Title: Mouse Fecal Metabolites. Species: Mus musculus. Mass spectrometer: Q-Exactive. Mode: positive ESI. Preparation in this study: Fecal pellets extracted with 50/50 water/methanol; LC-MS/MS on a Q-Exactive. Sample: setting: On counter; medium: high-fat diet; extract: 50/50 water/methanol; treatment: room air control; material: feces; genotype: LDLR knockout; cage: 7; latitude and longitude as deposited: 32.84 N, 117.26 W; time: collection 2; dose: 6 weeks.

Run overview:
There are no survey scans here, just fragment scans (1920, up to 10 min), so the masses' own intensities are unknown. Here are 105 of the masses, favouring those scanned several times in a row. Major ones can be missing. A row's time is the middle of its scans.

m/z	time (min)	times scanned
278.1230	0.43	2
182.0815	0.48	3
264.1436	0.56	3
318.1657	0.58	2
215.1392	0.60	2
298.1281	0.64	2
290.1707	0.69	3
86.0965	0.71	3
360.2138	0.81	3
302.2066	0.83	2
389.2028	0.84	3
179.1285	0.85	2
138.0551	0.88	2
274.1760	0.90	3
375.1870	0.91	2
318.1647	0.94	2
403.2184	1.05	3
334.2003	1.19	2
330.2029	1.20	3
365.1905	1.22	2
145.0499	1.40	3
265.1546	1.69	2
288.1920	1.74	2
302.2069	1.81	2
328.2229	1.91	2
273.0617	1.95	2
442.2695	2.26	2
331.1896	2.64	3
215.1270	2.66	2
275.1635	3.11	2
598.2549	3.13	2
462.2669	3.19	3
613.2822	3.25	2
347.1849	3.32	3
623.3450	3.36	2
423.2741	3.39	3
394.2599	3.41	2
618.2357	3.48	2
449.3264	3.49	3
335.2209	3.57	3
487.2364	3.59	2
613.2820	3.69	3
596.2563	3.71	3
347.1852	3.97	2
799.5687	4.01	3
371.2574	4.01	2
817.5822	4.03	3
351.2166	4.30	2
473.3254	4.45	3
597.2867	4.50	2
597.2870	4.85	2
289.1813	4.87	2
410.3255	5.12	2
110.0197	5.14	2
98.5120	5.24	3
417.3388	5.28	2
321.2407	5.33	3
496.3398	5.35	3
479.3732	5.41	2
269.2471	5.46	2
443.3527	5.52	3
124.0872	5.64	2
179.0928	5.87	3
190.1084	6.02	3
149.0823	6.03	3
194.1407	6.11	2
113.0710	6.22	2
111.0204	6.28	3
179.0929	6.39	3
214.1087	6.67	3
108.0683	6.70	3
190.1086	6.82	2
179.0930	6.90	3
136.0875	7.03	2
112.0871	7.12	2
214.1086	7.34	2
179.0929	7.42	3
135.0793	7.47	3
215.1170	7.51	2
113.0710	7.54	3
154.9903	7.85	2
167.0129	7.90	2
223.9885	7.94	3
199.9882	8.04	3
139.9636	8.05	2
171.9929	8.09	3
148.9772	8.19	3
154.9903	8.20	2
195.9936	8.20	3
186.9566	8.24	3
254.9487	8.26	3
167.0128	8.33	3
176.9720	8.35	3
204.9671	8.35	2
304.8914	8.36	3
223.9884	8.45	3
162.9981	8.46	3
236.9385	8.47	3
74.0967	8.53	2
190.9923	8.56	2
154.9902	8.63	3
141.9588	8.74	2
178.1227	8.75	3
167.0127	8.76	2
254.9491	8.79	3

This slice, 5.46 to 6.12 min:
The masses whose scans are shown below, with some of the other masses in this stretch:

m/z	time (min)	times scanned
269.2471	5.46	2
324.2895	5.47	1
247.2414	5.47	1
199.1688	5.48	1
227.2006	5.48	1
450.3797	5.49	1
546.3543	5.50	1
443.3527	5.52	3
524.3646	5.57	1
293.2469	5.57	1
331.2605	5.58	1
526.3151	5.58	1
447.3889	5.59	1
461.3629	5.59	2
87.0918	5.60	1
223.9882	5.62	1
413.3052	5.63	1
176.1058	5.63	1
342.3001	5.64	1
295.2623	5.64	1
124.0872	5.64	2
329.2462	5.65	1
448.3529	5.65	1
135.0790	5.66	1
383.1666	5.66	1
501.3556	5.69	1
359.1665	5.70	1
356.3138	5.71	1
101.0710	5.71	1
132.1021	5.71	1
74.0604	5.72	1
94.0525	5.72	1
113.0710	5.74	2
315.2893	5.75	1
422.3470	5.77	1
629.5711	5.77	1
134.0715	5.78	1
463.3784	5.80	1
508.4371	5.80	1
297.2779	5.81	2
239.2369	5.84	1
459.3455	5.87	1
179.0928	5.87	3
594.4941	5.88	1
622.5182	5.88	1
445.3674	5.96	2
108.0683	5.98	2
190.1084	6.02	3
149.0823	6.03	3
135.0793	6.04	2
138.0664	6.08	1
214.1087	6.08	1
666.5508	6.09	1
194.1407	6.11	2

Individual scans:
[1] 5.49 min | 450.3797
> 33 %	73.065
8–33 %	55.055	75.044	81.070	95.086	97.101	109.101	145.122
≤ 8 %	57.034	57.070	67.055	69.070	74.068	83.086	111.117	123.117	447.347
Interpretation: Likely formula C24H48O6 ([M+NH4]+, ion C24H52NO6+). A better scan would help confirm this. (p = 0.90).
Annotated peaks:
145.122 C8H17O2+
123.117 C9H15+
111.117 C8H15+
109.101 C8H13+
97.101 C7H13+
95.086 C7H11+
83.086 C6H11+
81.070 C6H9+
75.044 C3H7O2+
73.065 C4H9O+
57.034 C3H5O+
55.055 C4H7+

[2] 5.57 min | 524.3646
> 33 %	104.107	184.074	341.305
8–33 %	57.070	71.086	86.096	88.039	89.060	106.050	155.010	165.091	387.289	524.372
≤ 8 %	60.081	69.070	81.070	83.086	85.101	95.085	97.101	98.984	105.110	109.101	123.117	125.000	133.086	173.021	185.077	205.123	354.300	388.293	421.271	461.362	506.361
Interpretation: Small ions: 109.101 C8H13+, 106.050 C3H8NO3+, 104.107 C5H14NO+, 95.085 C7H11+, 89.060 C4H9O2+, 88.039 C3H6NO2+, 86.096 C5H12N+, 85.101 C6H13+, 81.070 C6H9+, 71.086 C5H11+, 57.070 C4H9+.

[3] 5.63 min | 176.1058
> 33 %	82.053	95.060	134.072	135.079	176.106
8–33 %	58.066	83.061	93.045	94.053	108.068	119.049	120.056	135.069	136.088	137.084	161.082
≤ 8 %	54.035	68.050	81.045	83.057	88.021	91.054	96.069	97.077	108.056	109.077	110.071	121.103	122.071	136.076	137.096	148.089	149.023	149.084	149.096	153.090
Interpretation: Tentative composition C11H14NO+. A better scan would help confirm this. (p = 0.82).
Annotated peaks:
176.106 precursor
136.076 C8H10NO+
135.079 C9H11O+
119.049 C8H7O+
91.054 C7H7+
68.050 C4H6N+
58.066 C3H8N+

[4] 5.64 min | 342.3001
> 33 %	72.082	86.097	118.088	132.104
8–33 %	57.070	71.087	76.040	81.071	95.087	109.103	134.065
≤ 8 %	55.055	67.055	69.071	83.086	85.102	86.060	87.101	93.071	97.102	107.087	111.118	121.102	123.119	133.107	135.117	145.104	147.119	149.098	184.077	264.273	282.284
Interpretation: Tentatively Leu-C14:0, CCCCCCCCCCCCCC(=O)NC(CC(C)C)C(=O)O or a related isomer (C20H39NO3, [M+H]+). (p = 0.70). Likely class: Carboxylic acids and derivatives.
Annotated peaks:
135.117 C10H15+
121.102 C9H13+
97.102 C7H13+
95.087 C7H11+
86.097 C5H12N+
86.060 C4H8NO+
85.102 C6H13+
83.086 C6H11+
81.071 C6H9+
76.040 C2H6NO2+
72.082 C4H10N+
71.087 C5H11+
69.071 C5H9+
67.055 C5H7+
57.070 C4H9+
55.055 C4H7+

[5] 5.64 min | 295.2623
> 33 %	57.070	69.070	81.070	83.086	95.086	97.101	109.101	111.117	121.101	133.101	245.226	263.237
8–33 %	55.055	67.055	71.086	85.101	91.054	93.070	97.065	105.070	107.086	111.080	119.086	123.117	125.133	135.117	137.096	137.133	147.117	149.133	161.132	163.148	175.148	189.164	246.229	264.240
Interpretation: Tentatively the lipid FA 18:1;O methyl ester (C19H36O3, [M+H-H2O]+). (p = 0.66).
Annotated peaks:
263.237 C18H31O+
245.226 C18H29+
163.148 C12H19+
161.132 C12H17+
149.133 C11H17+
147.117 C11H15+
137.133 C10H17+
137.096 C9H13O+
135.117 C10H15+
133.101 C10H13+
125.133 C9H17+
123.117 C9H15+
121.101 C9H13+
119.086 C9H11+
111.117 C8H15+
111.080 C7H11O+
109.101 C8H13+
107.086 C8H11+
105.070 C8H9+
97.101 C7H13+
97.065 C6H9O+
95.086 C7H11+
93.070 C7H9+
91.054 C7H7+
85.101 C6H13+
83.086 C6H11+
81.070 C6H9+
71.086 C5H11+
69.070 C5H9+
67.055 C5H7+
57.070 C4H9+
55.055 C4H7+

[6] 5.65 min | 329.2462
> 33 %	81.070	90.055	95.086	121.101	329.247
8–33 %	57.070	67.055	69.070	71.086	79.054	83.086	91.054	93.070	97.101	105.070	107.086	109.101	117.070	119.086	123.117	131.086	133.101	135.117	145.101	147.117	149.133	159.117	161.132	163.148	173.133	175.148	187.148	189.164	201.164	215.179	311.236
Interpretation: Ion formula C22H33O2+; adduct and structure open. (p = 1.00).
Annotated peaks:
329.247 precursor
311.236 C22H31O+
215.179 C16H23+
201.164 C15H21+
189.164 C14H21+
187.148 C14H19+
175.148 C13H19+
173.133 C13H17+
163.148 C12H19+
161.132 C12H17+
159.117 C12H15+
149.133 C11H17+
147.117 C11H15+
145.101 C11H13+
135.117 C10H15+
133.101 C10H13+
131.086 C10H11+
123.117 C9H15+
121.101 C9H13+
119.086 C9H11+
117.070 C9H9+
109.101 C8H13+
107.086 C8H11+
105.070 C8H9+
97.101 C7H13+
95.086 C7H11+
93.070 C7H9+
91.054 C7H7+
83.086 C6H11+
81.070 C6H9+
79.054 C6H7+
71.086 C5H11+
69.070 C5H9+
67.055 C5H7+
57.070 C4H9+

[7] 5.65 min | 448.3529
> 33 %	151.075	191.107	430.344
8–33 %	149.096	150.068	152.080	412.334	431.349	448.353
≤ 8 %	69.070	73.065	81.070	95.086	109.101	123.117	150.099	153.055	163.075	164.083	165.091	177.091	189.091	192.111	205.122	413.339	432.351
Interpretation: Tentative composition C28H47O4+. The selected precursor is its M+1 isotope peak. (p = 0.68)

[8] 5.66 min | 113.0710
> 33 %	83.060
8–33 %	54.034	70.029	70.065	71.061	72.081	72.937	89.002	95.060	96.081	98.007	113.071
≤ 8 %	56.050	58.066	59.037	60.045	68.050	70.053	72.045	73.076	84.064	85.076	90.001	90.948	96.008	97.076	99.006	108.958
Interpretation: Likely formula C5H8N2O ([M+H]+, ion C5H9N2O+). (p = 0.77).
Annotated peaks:
113.071 precursor
95.060 C5H7N2+
85.076 C4H9N2+
83.060 C4H7N2+
71.061 C3H7N2+
70.065 C4H8N+
70.029 C3H4NO+
68.050 C4H6N+
60.045 C2H6NO+
58.066 C3H8N+
56.050 C3H6N+
54.034 C3H4N+

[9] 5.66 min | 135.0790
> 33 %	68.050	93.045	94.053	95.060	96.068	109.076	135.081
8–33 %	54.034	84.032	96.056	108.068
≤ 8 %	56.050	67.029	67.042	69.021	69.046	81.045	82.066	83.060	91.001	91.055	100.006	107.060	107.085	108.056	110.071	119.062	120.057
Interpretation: Small ions: 107.085 C8H11+, 95.060 C5H7N2+, 81.045 C4H5N2+, 68.050 C4H6N+, 67.029 C3H3N2+.

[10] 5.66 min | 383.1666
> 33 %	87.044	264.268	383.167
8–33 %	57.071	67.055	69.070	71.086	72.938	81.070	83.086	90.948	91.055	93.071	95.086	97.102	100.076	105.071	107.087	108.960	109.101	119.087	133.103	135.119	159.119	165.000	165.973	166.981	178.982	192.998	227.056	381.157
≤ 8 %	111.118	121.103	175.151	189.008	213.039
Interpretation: Likely iron adduct ion: FeC14H35N2O4S+. A better scan would help confirm this. (p = 0.75)

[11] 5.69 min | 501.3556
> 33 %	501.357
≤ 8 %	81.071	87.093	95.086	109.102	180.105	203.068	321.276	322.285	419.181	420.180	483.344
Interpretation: Likely formula C29H50O5 ([M+Na]+, ion C29H50NaO5+). (p = 0.90). Likely class: Prenol lipids. A better scan would help confirm this.
Candidates for C29H50O5 [M+Na]+, with the chance of each:
CC1=C(C)C2(OO)OC(C)(CCCC(C)CCCC(C)CCCC(C)C)CCC23OC3(C)C1=O (0.08)
CC1=C2CCC(C)(CCCC(C)CCCC(C)CCCC(C)C)OC2(OO)C2(C)OC2(C)C1=O (0.06)
CC1=C(CCC(C)(O)CCCC(C)CCCC(C)CCCC(C)C)C(=O)C(CO)=C(CO)C1=O (0.04)
CC1=C(C)C(=O)C2(CCC(C)(CCCC(C)CCCC(C)CCCC(C)CO)O2)C(C)(O)C1=O (in silico) (0.04)
other (0.78)
Annotated peaks:
501.357 precursor
483.344 C29H48NaO4+
321.276 C19H38NaO2+
203.068 C10H12NaO3+
109.102 C8H13+
95.086 C7H11+
81.071 C6H9+

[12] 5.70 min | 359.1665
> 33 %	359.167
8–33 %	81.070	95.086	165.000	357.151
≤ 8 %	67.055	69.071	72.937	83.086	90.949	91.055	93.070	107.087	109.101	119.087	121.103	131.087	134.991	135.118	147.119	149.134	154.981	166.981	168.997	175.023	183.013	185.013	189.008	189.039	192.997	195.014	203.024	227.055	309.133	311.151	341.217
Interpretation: Likely iron adduct ion: FeC17H34NOCl+. A better scan would help confirm this. (p = 0.72)

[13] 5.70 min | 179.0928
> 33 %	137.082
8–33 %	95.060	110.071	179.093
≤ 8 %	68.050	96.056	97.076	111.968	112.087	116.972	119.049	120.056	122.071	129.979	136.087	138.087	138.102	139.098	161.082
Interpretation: Likely formula C8H10N4O ([M+H]+, ion C8H11N4O+). (p = 0.85).
Annotated peaks:
179.093 precursor
137.082 C6H9N4+
136.087 C7H10N3+
120.056 C6H6N3+
112.087 C5H10N3+
110.071 C5H8N3+
97.076 C5H9N2+
96.056 C4H6N3+
95.060 C5H7N2+
68.050 C4H6N+

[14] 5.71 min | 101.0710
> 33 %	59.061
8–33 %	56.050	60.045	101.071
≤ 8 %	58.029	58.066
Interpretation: Likely formula C4H8N2O ([M+H]+, ion C4H9N2O+). (p = 0.81).
Annotated peaks:
101.071 precursor
60.045 C2H6NO+
59.061 C2H7N2+
56.050 C3H6N+

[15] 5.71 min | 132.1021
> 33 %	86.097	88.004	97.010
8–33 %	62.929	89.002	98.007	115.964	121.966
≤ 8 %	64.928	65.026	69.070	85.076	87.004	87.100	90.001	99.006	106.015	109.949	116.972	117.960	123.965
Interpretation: Tentatively Leucine, CC(C)CC(N)C(=O)O or a related isomer (C6H13NO2, [M+H]+). Much of the strong signal is not assigned to this ion.

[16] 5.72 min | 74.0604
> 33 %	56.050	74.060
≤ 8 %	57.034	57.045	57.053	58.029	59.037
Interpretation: Ion formula C3H8NO+; adduct and structure open. Possibly formed in the source. (p = 1.00).
Annotated peaks:
74.060 precursor
58.029 C2H4NO+
57.034 C3H5O+
56.050 C3H6N+

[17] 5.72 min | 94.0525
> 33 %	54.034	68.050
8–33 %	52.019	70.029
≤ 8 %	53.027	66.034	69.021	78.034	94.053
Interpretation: Small ions: 66.034 C4H4N+, 54.034 C3H4N+, 52.019 C3H2N+.

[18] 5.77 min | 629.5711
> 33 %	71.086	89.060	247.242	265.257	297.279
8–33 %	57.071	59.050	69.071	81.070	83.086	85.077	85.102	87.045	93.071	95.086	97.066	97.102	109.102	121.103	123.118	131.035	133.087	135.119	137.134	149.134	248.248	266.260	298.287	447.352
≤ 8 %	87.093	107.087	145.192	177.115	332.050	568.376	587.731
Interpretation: Tentative composition C38H77O6+. (p = 0.56).
Annotated peaks:
297.279 C19H37O2+
247.242 C18H31+
149.134 C11H17+
123.118 C9H15+
109.102 C8H13+
107.087 C8H11+
97.102 C7H13+
97.066 C6H9O+
95.086 C7H11+
93.071 C7H9+
87.045 C4H7O2+
85.102 C6H13+
83.086 C6H11+
81.070 C6H9+
71.086 C5H11+
69.071 C5H9+
59.050 C3H7O+
57.071 C4H9+

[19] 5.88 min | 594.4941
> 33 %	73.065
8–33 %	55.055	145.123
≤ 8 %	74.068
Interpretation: Tentative composition C32H68NO8+. (p = 0.52).
Candidates for C32H64O8 [M+NH4]+, with the chance of each:
1,6,11,16,21,26,31,36-octaoxacyclotetracontane, C1CCOCCCCOCCCCOCCCCOCCCCOCCCCOCCCCOCCCCOC1 (0.32)
other (0.68)
Annotated peaks:
145.123 C8H17O2+
73.065 C4H9O+
55.055 C4H7+

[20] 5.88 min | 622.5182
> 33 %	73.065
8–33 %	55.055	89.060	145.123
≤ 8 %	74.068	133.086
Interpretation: Ranked ion formulas (unconfirmed): C41H68NO3+ 0.64. Assuming C41H68NO3+: peaks explained: 145.123 C8H17O2+, 73.065 C4H9O+, 55.055 C4H7+.

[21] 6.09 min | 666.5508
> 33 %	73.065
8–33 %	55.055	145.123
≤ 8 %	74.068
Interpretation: Ranked ion formulas (unconfirmed): C36H76NO9+ 0.48; C43H72NO4+ 0.10. Small ions: 55.055 C4H7+.

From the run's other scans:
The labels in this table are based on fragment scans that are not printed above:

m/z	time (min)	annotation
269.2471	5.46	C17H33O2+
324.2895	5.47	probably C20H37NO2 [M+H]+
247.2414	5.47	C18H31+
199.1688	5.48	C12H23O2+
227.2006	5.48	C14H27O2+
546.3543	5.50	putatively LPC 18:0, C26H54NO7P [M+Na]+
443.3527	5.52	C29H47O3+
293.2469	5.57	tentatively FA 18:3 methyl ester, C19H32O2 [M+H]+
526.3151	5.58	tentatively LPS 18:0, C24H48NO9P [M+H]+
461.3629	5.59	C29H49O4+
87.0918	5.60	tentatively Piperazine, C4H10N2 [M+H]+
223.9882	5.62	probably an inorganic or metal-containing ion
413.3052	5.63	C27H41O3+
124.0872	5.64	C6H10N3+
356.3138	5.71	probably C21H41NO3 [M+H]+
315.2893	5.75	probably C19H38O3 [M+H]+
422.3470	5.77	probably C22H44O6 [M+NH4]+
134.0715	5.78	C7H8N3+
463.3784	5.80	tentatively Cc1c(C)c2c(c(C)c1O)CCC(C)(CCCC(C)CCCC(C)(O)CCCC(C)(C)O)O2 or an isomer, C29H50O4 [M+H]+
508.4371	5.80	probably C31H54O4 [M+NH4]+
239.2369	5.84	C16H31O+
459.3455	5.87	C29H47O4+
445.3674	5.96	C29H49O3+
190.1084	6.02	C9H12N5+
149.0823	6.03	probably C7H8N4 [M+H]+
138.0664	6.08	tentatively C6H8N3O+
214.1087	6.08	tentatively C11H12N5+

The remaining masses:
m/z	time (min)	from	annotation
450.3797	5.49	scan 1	probably C24H48O6 [M+NH4]+
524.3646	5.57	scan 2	unlabelled
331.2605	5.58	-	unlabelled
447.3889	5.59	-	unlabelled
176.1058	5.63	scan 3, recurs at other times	tentatively C11H14NO+ (perhaps background, or a peak's tail)
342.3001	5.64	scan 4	tentatively Leu-C14:0 or an isomer, C20H39NO3 [M+H]+
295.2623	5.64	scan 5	tentatively FA 18:1;O methyl ester, C19H36O3 [M+H-H2O]+
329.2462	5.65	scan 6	C22H33O2+
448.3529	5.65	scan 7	perhaps an isotope peak of C28H47O4+
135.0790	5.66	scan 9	unlabelled
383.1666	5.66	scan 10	probably an iron adduct ion
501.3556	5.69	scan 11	probably C29H50O5 [M+Na]+
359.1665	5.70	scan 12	probably an iron adduct ion
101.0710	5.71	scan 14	probably C4H8N2O [M+H]+
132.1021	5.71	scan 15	tentatively Leucine or an isomer, C6H13NO2 [M+H]+ (the spectrum may be mixed)
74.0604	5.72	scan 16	C3H8NO+
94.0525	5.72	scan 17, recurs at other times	unlabelled (perhaps background, or a peak's tail)
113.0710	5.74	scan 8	probably C5H8N2O [M+H]+
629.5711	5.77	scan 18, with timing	probably [2M+H]+ of the molecule that gives 315.2893 (C19H38O3)
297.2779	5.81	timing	probably [M+H-H2O]+ of the molecule that gives 315.2893 (C19H38O3)
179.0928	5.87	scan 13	probably C8H10N4O [M+H]+
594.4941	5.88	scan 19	tentatively C32H68NO8+
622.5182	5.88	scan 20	unlabelled
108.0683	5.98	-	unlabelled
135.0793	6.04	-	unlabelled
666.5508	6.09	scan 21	unlabelled
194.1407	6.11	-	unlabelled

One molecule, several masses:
- At 5.75 min, 3 masses probably come from one molecule, C19H38O3: 315.2893 [M+H]+, 297.2779 [M+H-H2O]+ and 629.5711 [2M+H]+.